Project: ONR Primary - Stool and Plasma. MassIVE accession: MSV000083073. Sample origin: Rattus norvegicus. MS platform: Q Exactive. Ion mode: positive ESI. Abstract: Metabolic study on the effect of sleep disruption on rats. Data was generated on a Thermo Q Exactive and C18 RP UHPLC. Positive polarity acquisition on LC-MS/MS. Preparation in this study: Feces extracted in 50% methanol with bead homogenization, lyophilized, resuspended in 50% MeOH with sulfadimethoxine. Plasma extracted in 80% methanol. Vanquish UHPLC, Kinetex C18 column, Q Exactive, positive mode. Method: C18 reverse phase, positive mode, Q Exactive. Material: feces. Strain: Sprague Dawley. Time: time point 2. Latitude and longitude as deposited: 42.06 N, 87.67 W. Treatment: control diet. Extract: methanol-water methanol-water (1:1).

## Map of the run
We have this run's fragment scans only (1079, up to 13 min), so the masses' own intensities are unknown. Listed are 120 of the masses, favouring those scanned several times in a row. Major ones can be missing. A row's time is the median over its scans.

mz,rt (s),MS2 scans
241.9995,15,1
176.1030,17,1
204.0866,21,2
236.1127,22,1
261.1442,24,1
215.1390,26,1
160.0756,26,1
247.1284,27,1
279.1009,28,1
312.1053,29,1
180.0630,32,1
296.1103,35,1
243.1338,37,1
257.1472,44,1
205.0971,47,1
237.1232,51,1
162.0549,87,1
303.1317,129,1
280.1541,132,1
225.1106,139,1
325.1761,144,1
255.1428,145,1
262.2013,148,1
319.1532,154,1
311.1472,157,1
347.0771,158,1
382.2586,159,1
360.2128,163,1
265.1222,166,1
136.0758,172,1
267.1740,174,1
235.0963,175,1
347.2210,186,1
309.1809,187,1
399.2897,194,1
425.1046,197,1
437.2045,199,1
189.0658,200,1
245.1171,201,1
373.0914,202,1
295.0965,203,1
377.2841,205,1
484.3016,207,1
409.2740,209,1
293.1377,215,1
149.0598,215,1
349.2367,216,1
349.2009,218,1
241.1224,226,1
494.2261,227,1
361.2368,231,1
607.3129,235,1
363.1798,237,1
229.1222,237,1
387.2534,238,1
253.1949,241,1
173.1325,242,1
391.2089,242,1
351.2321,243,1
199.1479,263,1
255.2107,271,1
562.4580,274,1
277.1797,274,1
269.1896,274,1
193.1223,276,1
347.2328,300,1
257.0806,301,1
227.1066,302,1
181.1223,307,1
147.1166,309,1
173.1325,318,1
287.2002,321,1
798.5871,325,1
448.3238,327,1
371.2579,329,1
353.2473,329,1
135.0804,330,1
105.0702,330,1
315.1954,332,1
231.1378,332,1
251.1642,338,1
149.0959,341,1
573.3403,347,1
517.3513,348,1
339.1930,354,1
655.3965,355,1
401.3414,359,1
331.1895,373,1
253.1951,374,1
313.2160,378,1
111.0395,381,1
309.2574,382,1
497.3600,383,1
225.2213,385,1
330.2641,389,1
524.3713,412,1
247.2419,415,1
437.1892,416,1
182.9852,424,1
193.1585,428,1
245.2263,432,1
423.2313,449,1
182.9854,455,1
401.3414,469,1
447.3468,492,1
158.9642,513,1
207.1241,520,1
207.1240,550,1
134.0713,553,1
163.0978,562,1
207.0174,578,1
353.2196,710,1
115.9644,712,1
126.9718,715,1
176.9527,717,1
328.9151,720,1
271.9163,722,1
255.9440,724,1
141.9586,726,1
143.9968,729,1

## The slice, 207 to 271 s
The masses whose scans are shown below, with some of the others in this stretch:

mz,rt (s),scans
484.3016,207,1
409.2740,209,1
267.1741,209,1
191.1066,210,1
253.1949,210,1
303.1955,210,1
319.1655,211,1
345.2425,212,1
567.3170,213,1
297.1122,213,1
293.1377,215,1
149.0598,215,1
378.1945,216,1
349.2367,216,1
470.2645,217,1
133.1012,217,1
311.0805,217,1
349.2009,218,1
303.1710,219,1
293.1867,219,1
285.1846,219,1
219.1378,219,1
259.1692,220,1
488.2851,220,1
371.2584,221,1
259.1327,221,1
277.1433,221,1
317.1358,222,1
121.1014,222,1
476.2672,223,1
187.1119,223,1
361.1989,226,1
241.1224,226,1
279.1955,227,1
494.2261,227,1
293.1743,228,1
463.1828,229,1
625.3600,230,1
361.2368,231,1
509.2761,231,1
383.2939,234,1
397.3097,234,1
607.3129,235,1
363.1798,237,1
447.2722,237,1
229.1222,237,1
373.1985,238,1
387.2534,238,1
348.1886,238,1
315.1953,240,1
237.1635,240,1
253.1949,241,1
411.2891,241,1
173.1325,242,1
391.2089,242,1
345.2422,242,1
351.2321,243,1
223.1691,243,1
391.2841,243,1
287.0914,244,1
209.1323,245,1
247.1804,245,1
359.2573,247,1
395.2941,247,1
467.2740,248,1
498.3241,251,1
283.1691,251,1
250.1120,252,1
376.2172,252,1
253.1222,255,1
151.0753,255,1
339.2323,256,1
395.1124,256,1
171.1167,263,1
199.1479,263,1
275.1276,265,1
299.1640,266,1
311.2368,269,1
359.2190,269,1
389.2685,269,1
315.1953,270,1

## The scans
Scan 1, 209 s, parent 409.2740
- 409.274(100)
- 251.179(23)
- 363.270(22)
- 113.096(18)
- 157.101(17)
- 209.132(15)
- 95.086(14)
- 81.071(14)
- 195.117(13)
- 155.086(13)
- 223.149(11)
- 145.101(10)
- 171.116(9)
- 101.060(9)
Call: The ion is C27H37O3+. Estimated probability 0.98.
Fragment ions: 81.071: C6H9+; 95.086: C7H11+; 101.060: C5H9O2+; 113.096: C7H13O+; 145.101: C11H13+; 155.086: C12H11+; 157.101: C12H13+; 171.116: C13H15+; 195.117: C15H15+; 209.132: C16H17+; 223.149: C17H19+; 251.179: C19H23+; 363.270: C26H35O+ loss of CH2O2; 409.274: precursor

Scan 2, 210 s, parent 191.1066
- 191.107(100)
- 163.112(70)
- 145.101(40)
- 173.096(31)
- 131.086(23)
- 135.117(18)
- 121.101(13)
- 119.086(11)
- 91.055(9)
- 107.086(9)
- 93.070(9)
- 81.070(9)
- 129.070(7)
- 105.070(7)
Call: The ion is C12H15O2+. Estimated probability 1.00.
Fragment ions: 81.070: C6H9+; 91.055: C7H7+; 93.070: C7H9+ loss of C5H6O2; 105.070: C8H9+ loss of C4H6O2; 107.086: C8H11+ loss of C4H4O2; 119.086: C9H11+ loss of C3H4O2; 121.101: C9H13+ loss of C3H2O2; 129.070: C10H9+ loss of C2H6O2; 131.086: C10H11+ loss of C2H4O2; 135.117: C10H15+ loss of C2O2; 145.101: C11H13+ loss of CH2O2; 163.112: C11H15O+ loss of CO; 173.096: C12H13O+ loss of H2O; 191.107: precursor
Possible structures (probability): CCC=Cc1oc(O)c2c1CCC=C2 as [M+H]+ 0.09; O=C1CC2CCC(=O)C2CC=CCCO1 as [M+H-H2O]+ 0.05; O=C(O)CCCCCCC1=CC=CC1=O as [M+H-H2O]+ (in silico) 0.04; something else 0.82

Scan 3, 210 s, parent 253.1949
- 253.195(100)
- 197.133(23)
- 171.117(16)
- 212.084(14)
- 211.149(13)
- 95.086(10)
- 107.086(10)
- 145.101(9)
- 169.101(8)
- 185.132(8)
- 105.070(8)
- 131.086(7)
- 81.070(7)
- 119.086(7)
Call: The ion is C19H25+. Estimated probability 0.90.
Fragment ions: 81.070: C6H9+; 95.086: C7H11+; 105.070: C8H9+; 107.086: C8H11+; 119.086: C9H11+; 131.086: C10H11+; 145.101: C11H13+; 169.101: C13H13+ loss of C6H12; 171.117: C13H15+ loss of C6H10; 185.132: C14H17+ loss of C5H8; 197.133: C15H17+ loss of C4H8; 211.149: C16H19+ loss of C3H6; 253.195: precursor
Possible structures for C19H26O [M+H-H2O]+ (probability): CC(C#CC=CC=CC1=C(C)CCCC1(C)C)=CCO 0.19; something else 0.81

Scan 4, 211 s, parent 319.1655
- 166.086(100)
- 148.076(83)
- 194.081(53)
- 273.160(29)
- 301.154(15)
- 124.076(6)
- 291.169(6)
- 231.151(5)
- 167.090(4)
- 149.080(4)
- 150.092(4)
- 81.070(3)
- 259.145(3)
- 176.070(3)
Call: Likely formula C17H22N2O4 ([M+H]+, ion C17H23N2O4+). Estimated probability 0.95.
Fragment ions: 124.076: C7H10NO+; 148.076: C9H10NO+; 166.086: C9H12NO2+; 194.081: C10H12NO3+; 273.160: C16H21N2O2+ loss of CH2O2

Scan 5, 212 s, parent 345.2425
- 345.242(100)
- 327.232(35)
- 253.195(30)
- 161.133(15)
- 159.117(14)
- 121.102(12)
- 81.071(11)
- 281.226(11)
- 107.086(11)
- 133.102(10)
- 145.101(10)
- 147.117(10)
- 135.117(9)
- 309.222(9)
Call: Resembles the [M+H-H2O]+ spectrum of Deoxycholic acid (CC(CCC(=O)O)C1CCC2C3CCC4CC(O)CCC4(C)C3CC(O)C12C, m/z 375.2894); the precursor differs by -C2H6. 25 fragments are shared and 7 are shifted. Ion formula C22H33O3+. The formula is firmer than the structure.
Fragment ions: 81.071: C6H9+; 107.086: C8H11+; 121.102: C9H13+; 133.102: C10H13+; 135.117: C10H15+; 145.101: C11H13+; 147.117: C11H15+; 159.117: C12H15+; 161.133: C12H17+; 281.226: C21H29+ loss of CH2O2 + H2O; 309.222: C22H29O+ loss of 2 H2O; 327.232: C22H31O2+ loss of H2O; 345.242: precursor

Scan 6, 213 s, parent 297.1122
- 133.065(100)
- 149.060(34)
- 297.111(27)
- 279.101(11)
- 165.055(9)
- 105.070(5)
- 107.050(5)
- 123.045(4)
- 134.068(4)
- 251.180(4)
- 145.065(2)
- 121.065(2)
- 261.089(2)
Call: Level 3: related to the [M+H-H2O]+ ion of Enterolactone, O=C1OCC(Cc2cccc(O)c2)C1Cc1cccc(O)c1, with +O (+15.9949 Da). 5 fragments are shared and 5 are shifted. Ion formula C18H17O4+. Probably an extra oxygen (hydroxylated or oxidized form); the site is not known. The link is tentative.
Fragment ions: 105.070: C8H9+; 107.050: C7H7O+; 121.065: C8H9O+; 123.045: C7H7O2+; 133.065: C9H9O+; 145.065: C10H9O+; 149.060: C9H9O2+; 165.055: C9H9O3+; 279.101: C18H15O3+ loss of H2O; 297.111: precursor

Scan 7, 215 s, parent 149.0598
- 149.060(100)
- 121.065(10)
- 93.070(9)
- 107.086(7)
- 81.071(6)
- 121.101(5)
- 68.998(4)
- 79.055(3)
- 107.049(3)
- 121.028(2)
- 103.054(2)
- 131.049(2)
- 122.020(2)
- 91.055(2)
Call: The ion is C9H9O2+. Estimated probability 1.00.
Fragment ions: 68.998: C3HO2+ loss of C6H8; 79.055: C6H7+ loss of C3H2O2; 91.055: C7H7+ loss of C2H2O2; 93.070: C7H9+ loss of C2O2; 103.054: C8H7+ loss of CH2O2; 107.049: C7H7O+ loss of C2H2O; 121.028: C7H5O2+ loss of C2H4; 121.065: C8H9O+ loss of CO; 131.049: C9H7O+ loss of H2O; 149.060: precursor

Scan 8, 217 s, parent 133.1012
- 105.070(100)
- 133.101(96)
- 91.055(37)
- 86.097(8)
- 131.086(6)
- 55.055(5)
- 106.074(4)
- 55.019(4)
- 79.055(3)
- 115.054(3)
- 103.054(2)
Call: The ion is C10H13+. May be an in-source fragment. Estimated probability 1.00.
Fragment ions: 55.055: C4H7+ loss of C6H6; 91.055: C7H7+ loss of C3H6; 105.070: C8H9+ loss of C2H4; 133.101: precursor

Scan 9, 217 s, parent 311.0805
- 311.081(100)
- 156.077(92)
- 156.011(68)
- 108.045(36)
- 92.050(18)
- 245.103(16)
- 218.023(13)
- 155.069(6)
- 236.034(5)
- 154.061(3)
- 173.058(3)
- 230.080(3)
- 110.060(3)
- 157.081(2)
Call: Sulfadimethoxine, C12H14N4O4S, [M+H]+, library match (level 2). SMILES COc1cc(NS(=O)(=O)c2ccc(N)cc2)nc(OC)n1 The isomer Sulfadoxine (COc1ncnc(NS(=O)(=O)c2ccc(N)cc2)c1OC) fits about as well.
Fragment ions: 92.050: C6H6N+; 108.045: C6H6NO+; 110.060: C6H8NO+; 154.061: C6H8N3O2+; 156.011: C6H6NO2S+; 156.077: C6H10N3O2+; 218.023: C6H8N3O4S+ loss of C6H7N; 245.103: C12H13N4O2+ loss of H2O2S; 311.081: precursor

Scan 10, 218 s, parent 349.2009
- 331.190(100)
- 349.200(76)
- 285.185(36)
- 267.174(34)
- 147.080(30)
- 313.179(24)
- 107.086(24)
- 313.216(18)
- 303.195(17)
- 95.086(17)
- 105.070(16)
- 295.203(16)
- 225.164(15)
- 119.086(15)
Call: Likely formula C20H28O5 ([M+H]+, ion C20H29O5+). Estimated probability 0.91.
Fragment ions: 95.086: C7H11+; 105.070: C8H9+; 107.086: C8H11+; 119.086: C9H11+; 147.080: C10H11O+; 225.164: C17H21+; 267.174: C19H23O+; 285.185: C19H25O2+ loss of CH2O2 + H2O; 331.190: C20H27O4+ loss of H2O; 349.200: precursor

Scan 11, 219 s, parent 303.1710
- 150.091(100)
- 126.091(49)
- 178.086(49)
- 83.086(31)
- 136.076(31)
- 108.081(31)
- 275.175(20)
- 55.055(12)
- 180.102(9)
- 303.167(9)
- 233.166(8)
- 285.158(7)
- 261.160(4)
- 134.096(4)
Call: The ion is C17H23N2O3+. Estimated probability 0.99.
Fragment ions: 55.055: C4H7+; 83.086: C6H11+; 108.081: C7H10N+; 126.091: C7H12NO+; 134.096: C9H12N+; 136.076: C8H10NO+; 150.091: C9H12NO+; 178.086: C10H12NO2+; 180.102: C10H14NO2+; 233.166: C14H21N2O+ loss of C3H2O2; 261.160: C15H21N2O2+ loss of C2H2O; 275.175: C16H23N2O2+ loss of CO

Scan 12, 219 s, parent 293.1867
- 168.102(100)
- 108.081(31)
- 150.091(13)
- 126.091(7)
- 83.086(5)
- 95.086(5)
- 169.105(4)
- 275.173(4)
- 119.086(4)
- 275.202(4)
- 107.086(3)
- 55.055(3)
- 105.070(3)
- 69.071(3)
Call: The ion is C16H25N2O3+. Estimated probability 0.98.
Fragment ions: 83.086: C6H11+; 95.086: C7H11+; 108.081: C7H10N+; 126.091: C7H12NO+; 150.091: C9H12NO+; 168.102: C9H14NO2+

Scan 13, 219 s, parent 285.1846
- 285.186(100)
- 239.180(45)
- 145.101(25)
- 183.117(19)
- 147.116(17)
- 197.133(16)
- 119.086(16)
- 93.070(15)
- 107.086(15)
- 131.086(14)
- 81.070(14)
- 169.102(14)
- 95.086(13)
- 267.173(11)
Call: The ion is C19H25O2+. Estimated probability 0.99.
Fragment ions: 81.070: C6H9+; 93.070: C7H9+; 95.086: C7H11+; 107.086: C8H11+; 119.086: C9H11+; 131.086: C10H11+; 145.101: C11H13+; 147.116: C11H15+; 169.102: C13H13+; 183.117: C14H15+; 197.133: C15H17+ loss of C4H8O2; 239.180: C18H23+ loss of CH2O2; 285.186: precursor

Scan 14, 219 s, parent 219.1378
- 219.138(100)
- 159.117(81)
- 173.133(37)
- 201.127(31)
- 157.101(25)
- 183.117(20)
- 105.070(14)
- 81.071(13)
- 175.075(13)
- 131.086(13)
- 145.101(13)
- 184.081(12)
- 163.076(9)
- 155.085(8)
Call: The ion is C14H19O2+. Estimated probability 1.00.
Fragment ions: 81.071: C6H9+; 105.070: C8H9+; 131.086: C10H11+ loss of C4H8O2; 145.101: C11H13+ loss of C3H6O2; 155.085: C12H11+; 157.101: C12H13+ loss of C2H6O2; 159.117: C12H15+ loss of C2H4O2; 163.076: C10H11O2+ loss of C4H8; 173.133: C13H17+ loss of CH2O2; 175.075: C11H11O2+ loss of C3H8; 183.117: C14H15+ loss of 2 H2O; 201.127: C14H17O+ loss of H2O; 219.138: precursor

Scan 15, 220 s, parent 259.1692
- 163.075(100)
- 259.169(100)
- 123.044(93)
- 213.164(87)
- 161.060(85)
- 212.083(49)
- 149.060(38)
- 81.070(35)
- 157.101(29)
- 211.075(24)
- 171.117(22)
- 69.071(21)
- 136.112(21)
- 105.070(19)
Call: The ion is C17H23O2+. Estimated probability 0.99.
Fragment ions: 69.071: C5H9+; 81.070: C6H9+; 105.070: C8H9+; 123.044: C7H7O2+; 149.060: C9H9O2+; 157.101: C12H13+; 161.060: C10H9O2+ loss of C7H14; 163.075: C10H11O2+ loss of C7H12; 171.117: C13H15+ loss of C4H8O2; 213.164: C16H21+ loss of CH2O2; 259.169: precursor
Possible structures for C17H22O2 [M+H]+ (probability): C=C1C(=O)OC2C1CCC1(CC1)C1CCC3(CC3)C21 0.06; CC1(C)C2CCC3CC=CC4CC(C(=O)O)=C(C2)C431 0.04; something else 0.90

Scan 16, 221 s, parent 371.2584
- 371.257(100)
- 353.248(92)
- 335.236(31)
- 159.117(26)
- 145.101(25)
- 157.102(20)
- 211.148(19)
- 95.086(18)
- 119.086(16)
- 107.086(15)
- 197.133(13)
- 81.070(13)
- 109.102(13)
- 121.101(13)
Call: The ion is C24H35O3+. Estimated probability 1.00. Likely class: Steroids and steroid derivatives.
Fragment ions: 81.070: C6H9+; 95.086: C7H11+; 107.086: C8H11+; 109.102: C8H13+; 119.086: C9H11+; 121.101: C9H13+; 145.101: C11H13+; 157.102: C12H13+; 159.117: C12H15+; 197.133: C15H17+; 211.148: C16H19+; 353.248: C24H33O2+ loss of H2O; 371.257: precursor

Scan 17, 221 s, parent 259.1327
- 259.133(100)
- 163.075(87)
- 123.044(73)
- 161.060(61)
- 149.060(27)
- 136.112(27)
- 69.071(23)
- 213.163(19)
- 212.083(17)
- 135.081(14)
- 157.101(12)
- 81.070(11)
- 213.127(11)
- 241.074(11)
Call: The ion is C16H19O3+. Estimated probability 0.99.
Fragment ions: 69.071: C5H9+; 81.070: C6H9+; 123.044: C7H7O2+; 135.081: C9H11O+; 149.060: C9H9O2+; 157.101: C12H13+; 161.060: C10H9O2+ loss of C6H10O; 163.075: C10H11O2+ loss of C6H8O; 213.127: C15H17O+ loss of CH2O2; 259.133: precursor

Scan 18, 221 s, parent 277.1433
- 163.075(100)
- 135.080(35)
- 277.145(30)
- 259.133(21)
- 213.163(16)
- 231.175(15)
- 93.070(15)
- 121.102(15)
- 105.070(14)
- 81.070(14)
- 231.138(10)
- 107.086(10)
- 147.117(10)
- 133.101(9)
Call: The ion is C16H21O4+. Estimated probability 0.99.
Fragment ions: 81.070: C6H9+; 93.070: C7H9+; 105.070: C8H9+; 107.086: C8H11+; 121.102: C9H13+; 133.101: C10H13+; 135.080: C9H11O+; 147.117: C11H15+; 163.075: C10H11O2+; 231.138: C15H19O2+ loss of CH2O2; 259.133: C16H19O3+ loss of H2O; 277.145: precursor

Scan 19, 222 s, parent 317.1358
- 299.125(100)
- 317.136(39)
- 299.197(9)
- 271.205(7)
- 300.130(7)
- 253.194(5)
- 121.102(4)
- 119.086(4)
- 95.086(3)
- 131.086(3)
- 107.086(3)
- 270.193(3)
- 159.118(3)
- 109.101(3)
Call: Likely formula C16H22O5 ([M+Na]+, ion C16H22NaO5+). Estimated probability 0.94.
Fragment ions: 299.125: C16H20NaO4+ loss of H2O; 317.136: precursor

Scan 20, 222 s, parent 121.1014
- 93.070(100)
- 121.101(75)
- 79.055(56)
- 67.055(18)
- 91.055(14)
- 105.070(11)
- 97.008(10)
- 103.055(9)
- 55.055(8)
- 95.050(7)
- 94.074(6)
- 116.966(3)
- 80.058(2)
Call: The ion is C9H13+. Estimated probability 1.00.
Fragment ions: 55.055: C4H7+ loss of C5H6; 67.055: C5H7+ loss of C4H6; 79.055: C6H7+ loss of C3H6; 91.055: C7H7+ loss of C2H6; 93.070: C7H9+ loss of C2H4; 105.070: C8H9+ loss of CH4; 121.101: precursor

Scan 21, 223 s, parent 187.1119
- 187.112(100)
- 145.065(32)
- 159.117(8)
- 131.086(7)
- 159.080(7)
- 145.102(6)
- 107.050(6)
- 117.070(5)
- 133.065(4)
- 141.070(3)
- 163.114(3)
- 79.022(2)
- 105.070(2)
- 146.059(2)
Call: The ion is C13H15O+. May be an in-source fragment. Estimated probability 0.99.
Fragment ions: 105.070: C8H9+ loss of C5H6O; 107.050: C7H7O+ loss of C6H8; 117.070: C9H9+ loss of C4H6O; 131.086: C10H11+ loss of C3H4O; 133.065: C9H9O+ loss of C4H6; 141.070: C11H9+ loss of C2H6O; 145.065: C10H9O+ loss of C3H6; 145.102: C11H13+ loss of C2H2O; 159.080: C11H11O+ loss of C2H4; 159.117: C12H15+ loss of CO; 187.112: precursor

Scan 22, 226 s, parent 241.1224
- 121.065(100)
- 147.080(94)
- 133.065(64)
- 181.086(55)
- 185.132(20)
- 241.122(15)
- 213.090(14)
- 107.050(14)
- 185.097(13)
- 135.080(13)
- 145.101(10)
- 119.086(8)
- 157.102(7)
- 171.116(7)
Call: The ion is C16H17O2+. Estimated probability 1.00.
Fragment ions: 107.050: C7H7O+; 119.086: C9H11+; 121.065: C8H9O+; 133.065: C9H9O+; 135.080: C9H11O+; 145.101: C11H13+ loss of C5H4O2; 147.080: C10H11O+ loss of C6H6O; 157.102: C12H13+ loss of C4H4O2; 171.116: C13H15+ loss of C3H2O2; 185.097: C13H13O+ loss of C3H4O; 241.122: precursor

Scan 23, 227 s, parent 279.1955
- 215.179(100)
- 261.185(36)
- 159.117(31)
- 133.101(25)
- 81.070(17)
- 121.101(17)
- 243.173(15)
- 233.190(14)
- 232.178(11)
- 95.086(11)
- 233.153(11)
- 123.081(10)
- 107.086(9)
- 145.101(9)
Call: Likely formula C17H26O3 ([M+H]+, ion C17H27O3+). Estimated probability 0.75.
Fragment ions: 81.070: C6H9+; 95.086: C7H11+; 107.086: C8H11+; 121.101: C9H13+; 123.081: C8H11O+; 133.101: C10H13+; 145.101: C11H13+; 159.117: C12H15+; 215.179: C16H23+ loss of CH2O2 + H2O; 233.153: C15H21O2+ loss of C2H6O; 233.190: C16H25O+ loss of CH2O2; 261.185: C17H25O2+ loss of H2O

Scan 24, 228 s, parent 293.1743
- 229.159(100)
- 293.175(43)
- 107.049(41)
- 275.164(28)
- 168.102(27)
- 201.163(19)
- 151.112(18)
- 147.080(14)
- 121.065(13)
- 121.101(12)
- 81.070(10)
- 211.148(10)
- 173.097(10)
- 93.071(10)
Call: The ion is C17H25O4+. Estimated probability 1.00.
Fragment ions: 81.070: C6H9+; 93.071: C7H9+; 107.049: C7H7O+; 121.065: C8H9O+; 121.101: C9H13+; 147.080: C10H11O+; 151.112: C10H15O+; 173.097: C12H13O+; 201.163: C15H21+ loss of C2H4O4; 211.148: C16H19+; 229.159: C16H21O+ loss of CH2O2 + H2O; 275.164: C17H23O3+ loss of H2O; 293.175: precursor

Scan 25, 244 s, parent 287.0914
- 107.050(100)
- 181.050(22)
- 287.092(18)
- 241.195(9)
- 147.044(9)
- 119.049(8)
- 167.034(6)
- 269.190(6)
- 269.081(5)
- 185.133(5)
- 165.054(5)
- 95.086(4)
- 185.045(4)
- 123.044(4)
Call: Likely formula C16H14O5 ([M+H]+, ion C16H15O5+). Estimated probability 0.85.
Fragment ions: 107.050: C7H7O+; 119.049: C8H7O+; 147.044: C9H7O2+; 165.054: C9H9O3+; 167.034: C8H7O4+; 181.050: C9H9O4+; 269.081: C16H13O4+ loss of H2O; 287.092: precursor

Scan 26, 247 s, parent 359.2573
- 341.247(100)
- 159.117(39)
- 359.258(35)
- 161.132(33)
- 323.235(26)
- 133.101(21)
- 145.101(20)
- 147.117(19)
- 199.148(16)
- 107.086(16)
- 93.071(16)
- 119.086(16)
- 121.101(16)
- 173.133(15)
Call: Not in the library, but it fragments like Alfaxalone (CC(=O)C1CCC2C3CCC4CC(O)CCC4(C)C3C(=O)CC12C) offset by +26.0157 = +C2H2. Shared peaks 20, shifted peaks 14. So [M+H]+ of C23H34O3. The link is tentative.
Fragment ions: 93.071: C7H9+; 107.086: C8H11+; 119.086: C9H11+; 121.101: C9H13+; 133.101: C10H13+; 145.101: C11H13+; 147.117: C11H15+; 159.117: C12H15+; 161.132: C12H17+; 173.133: C13H17+; 199.148: C15H19+; 341.247: C23H33O2+ loss of H2O; 359.258: precursor

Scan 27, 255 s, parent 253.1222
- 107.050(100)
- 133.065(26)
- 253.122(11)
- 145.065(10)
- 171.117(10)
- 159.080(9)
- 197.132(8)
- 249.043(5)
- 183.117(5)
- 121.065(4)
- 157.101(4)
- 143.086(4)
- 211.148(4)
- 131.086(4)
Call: The ion is C17H17O2+. Estimated probability 1.00.
Fragment ions: 107.050: C7H7O+; 121.065: C8H9O+; 133.065: C9H9O+; 145.065: C10H9O+; 157.101: C12H13+ loss of C5H4O2; 159.080: C11H11O+ loss of C6H6O; 171.117: C13H15+ loss of C4H2O2; 183.117: C14H15+ loss of C3H2O2; 197.132: C15H17+ loss of C2O2; 253.122: precursor
Possible structures for C17H16O2 [M+H]+ (probability): 2,2'-spirobi[1,3-dihydroindene]-5,5'-diol, Oc1ccc2c(c1)CC1(C2)Cc2ccc(O)cc2C1 0.05; 1,5-bis(4-hydroxyphenyl)-1,4-pentadiene, Oc1ccc(C=CCC=Cc2ccc(O)cc2)cc1 0.04; Oc1ccc(CC2CC=Cc3cc(O)ccc32)cc1 0.03; something else 0.88

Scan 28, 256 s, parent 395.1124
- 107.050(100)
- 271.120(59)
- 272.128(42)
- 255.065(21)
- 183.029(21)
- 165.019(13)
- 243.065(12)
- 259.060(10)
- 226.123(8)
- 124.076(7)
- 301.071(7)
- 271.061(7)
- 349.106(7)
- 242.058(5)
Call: Likely formula C22H18O7 ([M+H]+, ion C22H19O7+). Estimated probability 0.96. Likely class: Diarylheptanoids.
Fragment ions: 107.050: C7H7O+; 165.019: C8H5O4+; 183.029: C8H7O5+; 243.065: C14H11O4+; 255.065: C15H11O4+; 259.060: C14H11O5+; 271.061: C15H11O5+; 301.071: C16H13O6+ loss of C6H6O
Possible structures for C22H18O7 [M+H]+ (probability): O=C1c2c(O)cc(O)c(Cc3cccc(O)c3)c2OC(c2ccc(O)cc2)C1O 0.13; something else 0.87

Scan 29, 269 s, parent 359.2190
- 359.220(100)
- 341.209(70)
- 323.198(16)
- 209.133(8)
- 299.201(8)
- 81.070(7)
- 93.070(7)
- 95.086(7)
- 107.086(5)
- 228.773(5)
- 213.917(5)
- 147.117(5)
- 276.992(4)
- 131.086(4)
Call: Likely formula C20H32O4 ([M+Na]+, ion C20H32NaO4+). Estimated probability 0.90.
Fragment ions: 81.070: C6H9+; 93.070: C7H9+; 95.086: C7H11+; 107.086: C8H11+; 131.086: C10H11+; 147.117: C11H15+; 299.201: C20H27O2+; 341.209: C20H30NaO3+ loss of H2O; 359.220: precursor
Possible structures for C20H32O4 [M+Na]+ (probability): CC(C)=CCCC(=CCCC(C)=CCCC(=CCO)CO)C(=O)O 0.31; 11-deoxy Prostaglandin E2, CCCCCC(O)C=CC1CCC(=O)C1CC=CCCCC(=O)O 0.03; something else 0.66

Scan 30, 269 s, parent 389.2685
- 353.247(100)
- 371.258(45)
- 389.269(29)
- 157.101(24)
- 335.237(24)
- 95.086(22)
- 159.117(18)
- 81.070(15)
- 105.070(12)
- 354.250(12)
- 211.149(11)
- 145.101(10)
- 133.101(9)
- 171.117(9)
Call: C24H40O6, seen as [M+H-2H2O]+. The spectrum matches 3alpha,6beta,7beta,12alpha-Tetrahydroxy-5beta-cholan-24-oic Acid, CC(CCC(=O)O)C1CCC2C3C(O)C(O)C4CC(O)CCC4(C)C3CC(O)C12C (MSI level 2). Belongs to Lipids and lipid-like molecules > Steroids and steroid derivatives.
Fragment ions: 95.086: C7H11+; 105.070: C8H9+; 133.101: C10H13+; 145.101: C11H13+; 157.101: C12H13+; 159.117: C12H15+; 171.117: C13H15+; 211.149: C16H19+; 335.237: C24H31O+ loss of 3 H2O; 353.247: C24H33O2+ loss of 2 H2O; 371.258: C24H35O3+ loss of H2O; 389.269: precursor

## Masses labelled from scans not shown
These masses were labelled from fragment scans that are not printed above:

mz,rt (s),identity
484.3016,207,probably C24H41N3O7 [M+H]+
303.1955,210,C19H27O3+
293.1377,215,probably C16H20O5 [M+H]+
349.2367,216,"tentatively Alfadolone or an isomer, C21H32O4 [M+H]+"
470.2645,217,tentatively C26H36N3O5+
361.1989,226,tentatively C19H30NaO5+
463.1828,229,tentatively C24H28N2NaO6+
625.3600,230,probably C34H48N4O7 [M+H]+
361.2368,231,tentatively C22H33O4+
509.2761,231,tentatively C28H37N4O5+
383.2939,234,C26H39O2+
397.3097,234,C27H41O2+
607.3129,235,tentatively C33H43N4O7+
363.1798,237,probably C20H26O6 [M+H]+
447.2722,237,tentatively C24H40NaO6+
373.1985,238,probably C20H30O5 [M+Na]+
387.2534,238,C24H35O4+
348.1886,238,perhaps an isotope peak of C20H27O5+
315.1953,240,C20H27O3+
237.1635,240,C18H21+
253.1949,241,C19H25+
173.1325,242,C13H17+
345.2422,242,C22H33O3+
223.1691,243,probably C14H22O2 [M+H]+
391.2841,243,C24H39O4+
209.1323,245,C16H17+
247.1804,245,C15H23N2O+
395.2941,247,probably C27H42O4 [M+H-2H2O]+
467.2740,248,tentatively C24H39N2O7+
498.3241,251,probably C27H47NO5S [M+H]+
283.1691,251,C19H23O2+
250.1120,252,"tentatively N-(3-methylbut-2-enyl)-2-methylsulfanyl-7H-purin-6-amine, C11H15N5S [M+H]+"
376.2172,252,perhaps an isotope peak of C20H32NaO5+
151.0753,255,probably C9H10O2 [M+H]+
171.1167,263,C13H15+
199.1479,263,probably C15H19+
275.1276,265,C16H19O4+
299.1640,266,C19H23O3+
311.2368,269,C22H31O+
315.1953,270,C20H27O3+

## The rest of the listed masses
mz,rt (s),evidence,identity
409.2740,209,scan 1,C27H37O3+
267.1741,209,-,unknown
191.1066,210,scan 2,C12H15O2+
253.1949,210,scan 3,C19H25+
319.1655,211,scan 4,probably C17H22N2O4 [M+H]+
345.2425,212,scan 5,C22H33O3+
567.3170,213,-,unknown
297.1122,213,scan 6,C18H17O4+
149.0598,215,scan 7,C9H9O2+
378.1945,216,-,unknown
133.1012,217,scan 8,C10H13+
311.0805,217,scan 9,"putatively Sulfadimethoxine or an isomer, C12H14N4O4S [M+H]+, often an added standard"
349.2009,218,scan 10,probably C20H28O5 [M+H]+
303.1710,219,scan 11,C17H23N2O3+
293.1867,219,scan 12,C16H25N2O3+
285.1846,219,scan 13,C19H25O2+
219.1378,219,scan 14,C14H19O2+
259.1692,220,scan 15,C17H23O2+
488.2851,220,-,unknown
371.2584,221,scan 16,C24H35O3+
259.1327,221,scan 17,C16H19O3+
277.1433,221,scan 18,C16H21O4+
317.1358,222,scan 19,probably C16H22O5 [M+Na]+
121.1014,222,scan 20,C9H13+
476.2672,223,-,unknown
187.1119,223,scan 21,C13H15O+
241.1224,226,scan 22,C16H17O2+
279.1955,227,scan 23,probably C17H26O3 [M+H]+
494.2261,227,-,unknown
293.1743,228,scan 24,C17H25O4+
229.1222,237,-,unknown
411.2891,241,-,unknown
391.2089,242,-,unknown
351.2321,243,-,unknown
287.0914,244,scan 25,probably C16H14O5 [M+H]+
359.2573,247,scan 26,probably C23H34O3 [M+H]+
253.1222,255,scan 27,C17H17O2+
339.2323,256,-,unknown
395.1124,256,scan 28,probably C22H18O7 [M+H]+
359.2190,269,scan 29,probably C20H32O4 [M+Na]+
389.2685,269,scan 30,"putatively 3alpha,6beta,7beta,12alpha-Tetrahydroxy-5beta-cholan-24-oic Acid, C24H40O6 [M+H-2H2O]+"